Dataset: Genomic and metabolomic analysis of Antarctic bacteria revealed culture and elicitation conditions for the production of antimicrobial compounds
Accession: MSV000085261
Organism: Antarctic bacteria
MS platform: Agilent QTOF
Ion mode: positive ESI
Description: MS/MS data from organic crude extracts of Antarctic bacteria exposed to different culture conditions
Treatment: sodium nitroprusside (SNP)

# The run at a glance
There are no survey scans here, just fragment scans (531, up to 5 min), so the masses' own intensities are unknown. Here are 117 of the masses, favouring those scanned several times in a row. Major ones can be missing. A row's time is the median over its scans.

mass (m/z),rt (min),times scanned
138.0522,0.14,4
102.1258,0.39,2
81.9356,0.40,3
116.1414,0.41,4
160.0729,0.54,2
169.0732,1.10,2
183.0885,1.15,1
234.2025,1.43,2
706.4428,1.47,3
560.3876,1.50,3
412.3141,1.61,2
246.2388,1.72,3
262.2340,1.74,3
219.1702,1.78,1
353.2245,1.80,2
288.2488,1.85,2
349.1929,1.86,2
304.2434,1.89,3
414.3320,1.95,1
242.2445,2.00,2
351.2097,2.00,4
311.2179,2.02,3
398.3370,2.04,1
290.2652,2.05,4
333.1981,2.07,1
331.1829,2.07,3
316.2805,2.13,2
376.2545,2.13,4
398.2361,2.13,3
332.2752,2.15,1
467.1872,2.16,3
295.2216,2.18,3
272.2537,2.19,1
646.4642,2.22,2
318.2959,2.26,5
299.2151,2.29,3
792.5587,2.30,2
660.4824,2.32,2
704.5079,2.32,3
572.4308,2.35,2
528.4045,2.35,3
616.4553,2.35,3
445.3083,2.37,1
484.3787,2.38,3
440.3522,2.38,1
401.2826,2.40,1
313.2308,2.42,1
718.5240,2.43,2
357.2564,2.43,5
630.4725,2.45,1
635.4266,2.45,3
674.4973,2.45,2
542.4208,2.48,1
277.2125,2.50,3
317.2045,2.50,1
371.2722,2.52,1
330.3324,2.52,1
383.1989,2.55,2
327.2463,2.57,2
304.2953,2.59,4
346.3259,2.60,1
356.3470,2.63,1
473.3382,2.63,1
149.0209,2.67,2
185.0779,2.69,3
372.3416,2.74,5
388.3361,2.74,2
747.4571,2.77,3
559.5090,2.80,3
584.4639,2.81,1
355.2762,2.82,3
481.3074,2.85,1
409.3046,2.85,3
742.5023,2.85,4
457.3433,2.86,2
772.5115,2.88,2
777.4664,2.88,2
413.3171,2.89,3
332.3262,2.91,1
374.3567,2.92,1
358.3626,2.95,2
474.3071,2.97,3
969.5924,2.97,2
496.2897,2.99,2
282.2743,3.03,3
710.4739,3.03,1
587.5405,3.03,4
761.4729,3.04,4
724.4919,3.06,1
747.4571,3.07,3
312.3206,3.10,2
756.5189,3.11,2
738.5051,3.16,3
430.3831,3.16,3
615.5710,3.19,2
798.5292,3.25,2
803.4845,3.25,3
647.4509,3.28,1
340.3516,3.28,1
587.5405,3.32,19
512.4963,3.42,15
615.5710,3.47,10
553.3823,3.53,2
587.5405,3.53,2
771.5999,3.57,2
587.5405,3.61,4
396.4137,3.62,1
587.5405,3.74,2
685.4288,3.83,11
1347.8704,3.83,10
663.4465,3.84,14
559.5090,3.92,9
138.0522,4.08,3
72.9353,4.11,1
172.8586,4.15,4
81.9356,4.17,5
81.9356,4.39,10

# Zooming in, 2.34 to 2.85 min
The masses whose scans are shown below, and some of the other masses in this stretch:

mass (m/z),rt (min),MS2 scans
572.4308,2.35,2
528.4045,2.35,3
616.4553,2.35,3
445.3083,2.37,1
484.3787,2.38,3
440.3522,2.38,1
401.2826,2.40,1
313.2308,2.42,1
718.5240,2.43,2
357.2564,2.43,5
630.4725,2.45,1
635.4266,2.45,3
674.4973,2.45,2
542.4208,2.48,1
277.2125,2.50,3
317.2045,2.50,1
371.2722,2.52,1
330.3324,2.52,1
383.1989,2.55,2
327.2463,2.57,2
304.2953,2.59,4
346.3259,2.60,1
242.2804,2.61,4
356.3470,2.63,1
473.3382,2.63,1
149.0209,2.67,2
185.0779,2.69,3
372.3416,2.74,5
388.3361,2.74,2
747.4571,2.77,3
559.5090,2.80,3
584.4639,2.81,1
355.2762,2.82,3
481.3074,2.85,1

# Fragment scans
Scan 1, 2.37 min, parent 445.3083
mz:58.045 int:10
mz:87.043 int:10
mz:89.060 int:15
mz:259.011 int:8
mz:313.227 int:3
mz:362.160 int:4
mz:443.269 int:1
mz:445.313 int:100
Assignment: Composition C22H46NaO7+; not identified further. This ion alone may not settle the call.

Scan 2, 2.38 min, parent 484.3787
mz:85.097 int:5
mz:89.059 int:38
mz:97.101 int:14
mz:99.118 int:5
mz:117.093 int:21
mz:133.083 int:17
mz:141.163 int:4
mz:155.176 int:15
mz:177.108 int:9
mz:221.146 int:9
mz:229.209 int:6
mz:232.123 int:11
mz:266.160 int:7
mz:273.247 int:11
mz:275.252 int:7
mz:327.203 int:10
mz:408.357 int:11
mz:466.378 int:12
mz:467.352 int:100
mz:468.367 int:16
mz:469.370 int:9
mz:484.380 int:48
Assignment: Tentative composition C24H54NO8+. A better scan would help confirm this.
Peak assignments:
- 484.380 C24H54NO8+ (precursor)
- 467.352 C24H51O8+ (loss of NH3)
- 327.203 C14H31O8+
- 266.160 C11H24NO6+
- 141.163 C10H21+
- 99.118 C7H15+
- 97.101 C7H13+
- 89.059 C4H9O2+
Candidates for C24H50O8 [M+NH4]+, with the chance of each:
- CCCCCCCCCCOCCOCCOCCOCCOCCOCCOCCO 24%
- not listed 76%

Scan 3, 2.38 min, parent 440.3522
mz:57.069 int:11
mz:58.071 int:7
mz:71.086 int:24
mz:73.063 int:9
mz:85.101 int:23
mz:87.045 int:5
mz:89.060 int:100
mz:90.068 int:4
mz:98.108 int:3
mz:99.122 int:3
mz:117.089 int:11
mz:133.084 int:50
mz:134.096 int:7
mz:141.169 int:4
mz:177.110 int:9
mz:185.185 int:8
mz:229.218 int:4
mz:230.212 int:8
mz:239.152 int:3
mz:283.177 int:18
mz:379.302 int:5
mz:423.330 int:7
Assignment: Tentatively CCCCCCCCCCOCCOCCOCCOCCOCCOCCO or a related isomer (C22H46O7, [M+NH4]+).
Peak assignments:
- 423.330 C22H47O7+ (loss of NH3)
- 379.302 C20H43O6+ (loss of C2H7NO)
- 230.212 C13H28NO2+
- 177.110 C8H17O4+
- 133.084 C6H13O3+
- 89.060 C4H9O2+
- 85.101 C6H13+
- 71.086 C5H11+
- 57.069 C4H9+

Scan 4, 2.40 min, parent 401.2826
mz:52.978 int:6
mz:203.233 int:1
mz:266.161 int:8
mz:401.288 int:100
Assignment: Composition C20H42NaO6+; not identified further. This ion alone may not settle the call.

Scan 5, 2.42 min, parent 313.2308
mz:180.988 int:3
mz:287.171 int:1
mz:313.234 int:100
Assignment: Composition C16H34NaO4+; not identified further. This ion alone may not settle the call.

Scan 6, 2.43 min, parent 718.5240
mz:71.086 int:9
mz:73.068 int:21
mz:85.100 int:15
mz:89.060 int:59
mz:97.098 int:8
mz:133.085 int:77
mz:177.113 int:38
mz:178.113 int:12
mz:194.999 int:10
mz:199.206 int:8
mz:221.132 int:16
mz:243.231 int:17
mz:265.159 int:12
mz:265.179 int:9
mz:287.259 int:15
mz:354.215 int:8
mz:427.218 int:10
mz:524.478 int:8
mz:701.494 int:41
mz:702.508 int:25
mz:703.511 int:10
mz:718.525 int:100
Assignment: Tentatively CCCCCCCCCCCOCCOCCOCCOCCOCCOCCOCCOCCOCCOCCOCCOCCO or a related isomer (C35H72O13, [M+NH4]+).
Peak assignments:
- 718.525 C35H76NO13+ (precursor)
- 287.259 C17H35O3+
- 265.179 C16H25O3+
- 265.159 C19H21O+
- 243.231 C15H31O2+
- 221.132 C17H17+
- 199.206 C13H27O+
- 177.113 C8H17O4+
- 133.085 C6H13O3+
- 89.060 C4H9O2+
- 85.100 C6H13+
- 71.086 C5H11+
Candidates for C35H72O13 [M+NH4]+, with the chance of each:
- CCCCCCCCCCCOCCOCCOCCOCCOCCOCCOCCOCCOCCOCCOCCOCCO 43%
- not listed 57%

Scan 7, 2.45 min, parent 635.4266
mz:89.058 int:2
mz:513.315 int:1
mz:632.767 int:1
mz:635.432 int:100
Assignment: Ion C31H64NaO11+, likely [M+Na]+ of C31H64O11; structure open. This ion alone may not settle the call.
Peak assignments:
- 635.432 C31H64NaO11+ (precursor)
- 89.058 C4H9O2+

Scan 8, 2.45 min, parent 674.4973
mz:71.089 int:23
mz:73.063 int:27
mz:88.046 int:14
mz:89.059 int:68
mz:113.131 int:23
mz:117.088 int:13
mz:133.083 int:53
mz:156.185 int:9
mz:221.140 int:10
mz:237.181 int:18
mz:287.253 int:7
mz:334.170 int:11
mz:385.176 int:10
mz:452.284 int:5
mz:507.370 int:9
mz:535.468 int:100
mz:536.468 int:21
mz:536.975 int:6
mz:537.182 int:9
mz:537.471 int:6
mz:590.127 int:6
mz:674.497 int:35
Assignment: Tentative composition C33H72NO12+. A better scan would help confirm this.

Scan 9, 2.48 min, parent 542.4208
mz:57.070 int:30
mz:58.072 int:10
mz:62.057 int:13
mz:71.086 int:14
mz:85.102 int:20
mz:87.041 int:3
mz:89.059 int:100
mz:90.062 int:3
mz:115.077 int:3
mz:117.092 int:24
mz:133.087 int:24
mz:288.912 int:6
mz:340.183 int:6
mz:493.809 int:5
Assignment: Tentatively CCCCCCCCCCCOCCOCCOCCOCCOCCOCCOCCOCCO or a related isomer (C27H56O9, [M+NH4]+).
Peak assignments:
- 133.087 C6H13O3+
- 117.092 C6H13O2+
- 89.059 C4H9O2+
- 85.102 C6H13+
- 71.086 C5H11+
- 57.070 C4H9+

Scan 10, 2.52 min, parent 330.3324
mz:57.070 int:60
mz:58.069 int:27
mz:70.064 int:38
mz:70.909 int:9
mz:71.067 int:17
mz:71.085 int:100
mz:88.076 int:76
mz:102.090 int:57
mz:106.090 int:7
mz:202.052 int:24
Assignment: Tentatively 2-[hexadecyl(2-hydroxyethyl)amino]ethanol, CCCCCCCCCCCCCCCCN(CCO)CCO or a related isomer (C20H43NO2, [M+H]+).
Peak assignments:
- 102.090 C5H12NO+
- 88.076 C4H10NO+
- 71.085 C5H11+
- 70.064 C4H8N+
- 57.070 C4H9+

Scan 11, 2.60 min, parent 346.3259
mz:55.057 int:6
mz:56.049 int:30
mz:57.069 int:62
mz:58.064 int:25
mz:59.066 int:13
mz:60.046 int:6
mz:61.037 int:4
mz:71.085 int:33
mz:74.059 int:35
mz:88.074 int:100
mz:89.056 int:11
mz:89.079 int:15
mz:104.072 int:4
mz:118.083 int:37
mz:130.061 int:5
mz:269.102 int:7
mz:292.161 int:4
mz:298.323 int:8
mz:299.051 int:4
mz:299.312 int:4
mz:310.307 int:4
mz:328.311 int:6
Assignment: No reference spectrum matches. No confident formula. Small ions: 88.074 C4H10NO+, 74.059 C3H8NO+, 71.085 C5H11+, 58.064 C3H8N+, 57.069 C4H9+, 56.049 C3H6N+.

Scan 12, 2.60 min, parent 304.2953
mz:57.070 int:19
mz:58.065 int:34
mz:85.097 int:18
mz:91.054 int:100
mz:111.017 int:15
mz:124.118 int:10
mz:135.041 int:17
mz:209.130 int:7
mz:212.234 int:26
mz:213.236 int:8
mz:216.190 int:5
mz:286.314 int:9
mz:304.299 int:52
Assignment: Likely Benzododecinium, CCCCCCCCCCCC[N+](C)(C)Cc1ccccc1 or a close isomer (C21H38N, [M]+). Likely class: Benzene and substituted derivatives. A better scan would help confirm this.
Peak assignments:
- 304.299 C21H38N+ (precursor)
- 91.054 C7H7+
- 58.065 C3H8N+
- 57.070 C4H9+

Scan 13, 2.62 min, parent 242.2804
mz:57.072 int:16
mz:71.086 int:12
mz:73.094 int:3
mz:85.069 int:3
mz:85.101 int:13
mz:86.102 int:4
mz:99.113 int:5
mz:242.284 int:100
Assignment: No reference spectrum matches. No confident formula.

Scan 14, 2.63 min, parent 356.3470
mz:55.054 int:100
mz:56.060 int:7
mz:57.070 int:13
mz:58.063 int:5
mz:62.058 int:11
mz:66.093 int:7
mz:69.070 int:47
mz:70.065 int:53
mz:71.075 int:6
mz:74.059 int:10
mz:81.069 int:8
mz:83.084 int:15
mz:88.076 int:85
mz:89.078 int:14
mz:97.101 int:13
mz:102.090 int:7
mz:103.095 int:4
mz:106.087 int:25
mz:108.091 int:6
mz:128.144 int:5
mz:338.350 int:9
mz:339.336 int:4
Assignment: Tentatively n-oleyldiethanolamine, CCCCCCCCC=CCCCCCCCCN(CCO)CCO or a related isomer (C22H45NO2, [M+H]+).
Peak assignments:
- 128.144 C8H18N+
- 106.087 C4H12NO2+
- 102.090 C5H12NO+
- 97.101 C7H13+
- 88.076 C4H10NO+
- 83.084 C6H11+
- 81.069 C6H9+
- 74.059 C3H8NO+
- 70.065 C4H8N+
- 69.070 C5H9+
- 62.058 C2H8NO+
- 58.063 C3H8N+
- 57.070 C4H9+
- 55.054 C4H7+

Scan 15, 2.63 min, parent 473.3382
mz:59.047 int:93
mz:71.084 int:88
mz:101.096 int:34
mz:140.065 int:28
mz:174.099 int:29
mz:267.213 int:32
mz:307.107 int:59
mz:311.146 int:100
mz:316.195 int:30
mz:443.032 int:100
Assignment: Tentative composition C24H50NaO7+. This ion alone may not settle the call.

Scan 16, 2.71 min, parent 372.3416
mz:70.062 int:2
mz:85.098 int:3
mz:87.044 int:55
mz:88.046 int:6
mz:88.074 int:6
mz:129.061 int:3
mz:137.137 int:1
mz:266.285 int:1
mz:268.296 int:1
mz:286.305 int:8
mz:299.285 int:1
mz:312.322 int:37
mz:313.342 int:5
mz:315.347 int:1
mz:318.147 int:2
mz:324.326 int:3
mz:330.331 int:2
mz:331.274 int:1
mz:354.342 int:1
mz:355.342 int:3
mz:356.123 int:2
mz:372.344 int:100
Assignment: Composition C22H46NO3+; not identified further. A better scan would help confirm this.
Peak assignments:
- 372.344 C22H46NO3+ (precursor)
- 324.326 C21H42NO+ (loss of CH4O2)
- 312.322 C20H42NO+ (loss of C2H4O2)
- 88.074 C4H10NO+
- 87.044 C4H7O2+

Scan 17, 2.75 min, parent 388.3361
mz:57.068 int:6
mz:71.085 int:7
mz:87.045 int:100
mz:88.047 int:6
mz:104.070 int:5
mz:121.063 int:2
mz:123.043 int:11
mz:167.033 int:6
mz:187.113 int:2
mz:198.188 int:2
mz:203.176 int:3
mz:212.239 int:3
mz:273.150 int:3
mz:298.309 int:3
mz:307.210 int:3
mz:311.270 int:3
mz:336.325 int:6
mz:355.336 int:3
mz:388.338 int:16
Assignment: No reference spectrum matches. No confident formula. Small ions: 87.045 C4H7O2+, 71.085 C5H11+, 57.068 C4H9+.

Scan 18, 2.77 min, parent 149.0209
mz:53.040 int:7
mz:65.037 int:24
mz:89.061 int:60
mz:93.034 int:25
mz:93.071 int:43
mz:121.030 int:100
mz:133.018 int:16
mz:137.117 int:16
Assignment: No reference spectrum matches. No confident formula. Small ions: 53.040 C4H5+.

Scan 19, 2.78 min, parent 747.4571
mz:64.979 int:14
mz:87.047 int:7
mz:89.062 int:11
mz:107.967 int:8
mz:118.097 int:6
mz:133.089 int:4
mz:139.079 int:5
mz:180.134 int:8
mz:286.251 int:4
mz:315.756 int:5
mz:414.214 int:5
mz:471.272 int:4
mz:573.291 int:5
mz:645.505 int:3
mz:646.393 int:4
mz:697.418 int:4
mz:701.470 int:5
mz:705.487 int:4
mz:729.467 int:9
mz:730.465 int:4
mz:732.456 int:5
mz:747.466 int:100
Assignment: Tentative composition C40H68NaO11+. A better scan would help confirm this.

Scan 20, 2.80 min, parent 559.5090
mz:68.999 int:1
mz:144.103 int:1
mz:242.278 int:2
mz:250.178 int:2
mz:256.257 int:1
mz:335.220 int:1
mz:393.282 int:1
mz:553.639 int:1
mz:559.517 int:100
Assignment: Composition C34H68N2NaO2+; not identified further. This ion alone may not settle the call.

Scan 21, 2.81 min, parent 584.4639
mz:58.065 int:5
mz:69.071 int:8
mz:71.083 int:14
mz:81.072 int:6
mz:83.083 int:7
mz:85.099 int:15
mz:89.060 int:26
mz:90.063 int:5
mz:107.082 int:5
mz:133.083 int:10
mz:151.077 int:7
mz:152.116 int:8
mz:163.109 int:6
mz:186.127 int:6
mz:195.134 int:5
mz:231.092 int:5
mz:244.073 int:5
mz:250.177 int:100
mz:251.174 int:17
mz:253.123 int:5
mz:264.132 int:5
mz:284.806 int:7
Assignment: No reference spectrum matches. No confident formula. Small ions: 89.060 C4H9O2+, 58.065 C3H8N+.

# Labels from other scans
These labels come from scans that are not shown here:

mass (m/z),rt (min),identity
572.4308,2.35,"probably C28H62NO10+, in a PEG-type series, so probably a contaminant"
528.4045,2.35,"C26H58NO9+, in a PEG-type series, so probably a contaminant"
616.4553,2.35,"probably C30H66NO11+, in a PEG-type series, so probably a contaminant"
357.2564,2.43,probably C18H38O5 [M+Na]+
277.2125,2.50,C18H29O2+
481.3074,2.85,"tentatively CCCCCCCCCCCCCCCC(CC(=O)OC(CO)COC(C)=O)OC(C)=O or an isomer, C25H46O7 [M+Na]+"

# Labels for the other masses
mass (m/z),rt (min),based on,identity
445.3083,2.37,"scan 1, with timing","probably [M+Na]+ of the molecule that gives 440.3522 (tentatively CCCCCCCCCCOCCOCCOCCOCCOCCOCCO or an isomer), usually a lab contaminant"
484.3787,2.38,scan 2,"tentatively C24H54NO8+, in a PEG-type series, so probably a contaminant"
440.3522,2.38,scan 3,"tentatively CCCCCCCCCCOCCOCCOCCOCCOCCOCCO or an isomer, C22H46O7 [M+NH4]+, usually a lab contaminant"
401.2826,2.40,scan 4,probably C20H42NaO6+
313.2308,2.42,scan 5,probably C16H34NaO4+
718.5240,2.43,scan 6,"tentatively CCCCCCCCCCCOCCOCCOCCOCCOCCOCCOCCOCCOCCOCCOCCOCCO or an isomer, C35H72O13 [M+NH4]+, usually a lab contaminant"
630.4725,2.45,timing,probably [M+NH4]+ of the molecule that gives 635.4266 (C31H64O11)
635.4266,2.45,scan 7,probably C31H64O11 [M+Na]+
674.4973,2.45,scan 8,tentatively C33H72NO12+
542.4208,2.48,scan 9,"tentatively CCCCCCCCCCCOCCOCCOCCOCCOCCOCCOCCOCCO or an isomer, C27H56O9 [M+NH4]+, usually a lab contaminant"
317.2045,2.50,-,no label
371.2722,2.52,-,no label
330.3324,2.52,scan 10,"tentatively 2-[hexadecyl(2-hydroxyethyl)amino]ethanol or an isomer, C20H43NO2 [M+H]+, usually a lab contaminant"
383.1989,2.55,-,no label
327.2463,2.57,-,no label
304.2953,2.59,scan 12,"likely Benzododecinium or an isomer, C21H38N [M]+, usually a lab contaminant"
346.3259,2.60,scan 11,no label
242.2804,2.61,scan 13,no label
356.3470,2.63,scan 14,"tentatively n-oleyldiethanolamine or an isomer, C22H45NO2 [M+H]+, usually a lab contaminant"
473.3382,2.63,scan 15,tentatively C24H50NaO7+
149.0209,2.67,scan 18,no label
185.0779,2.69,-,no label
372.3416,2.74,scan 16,probably C22H46NO3+
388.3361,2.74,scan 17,no label
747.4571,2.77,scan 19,tentatively C40H68NaO11+
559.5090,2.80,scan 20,probably C34H68N2NaO2+
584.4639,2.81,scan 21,no label
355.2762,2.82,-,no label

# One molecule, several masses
- At 2.38 min, 2 masses probably come from one molecule, tentatively CCCCCCCCCCOCCOCCOCCOCCOCCOCCO or an isomer (C22H46O7), usually a lab contaminant: 440.3522 [M+NH4]+ and 445.3083 [M+Na]+.
- At 2.45 min, 2 masses probably come from one molecule, C31H64O11: 635.4266 [M+Na]+ and 630.4725 [M+NH4]+.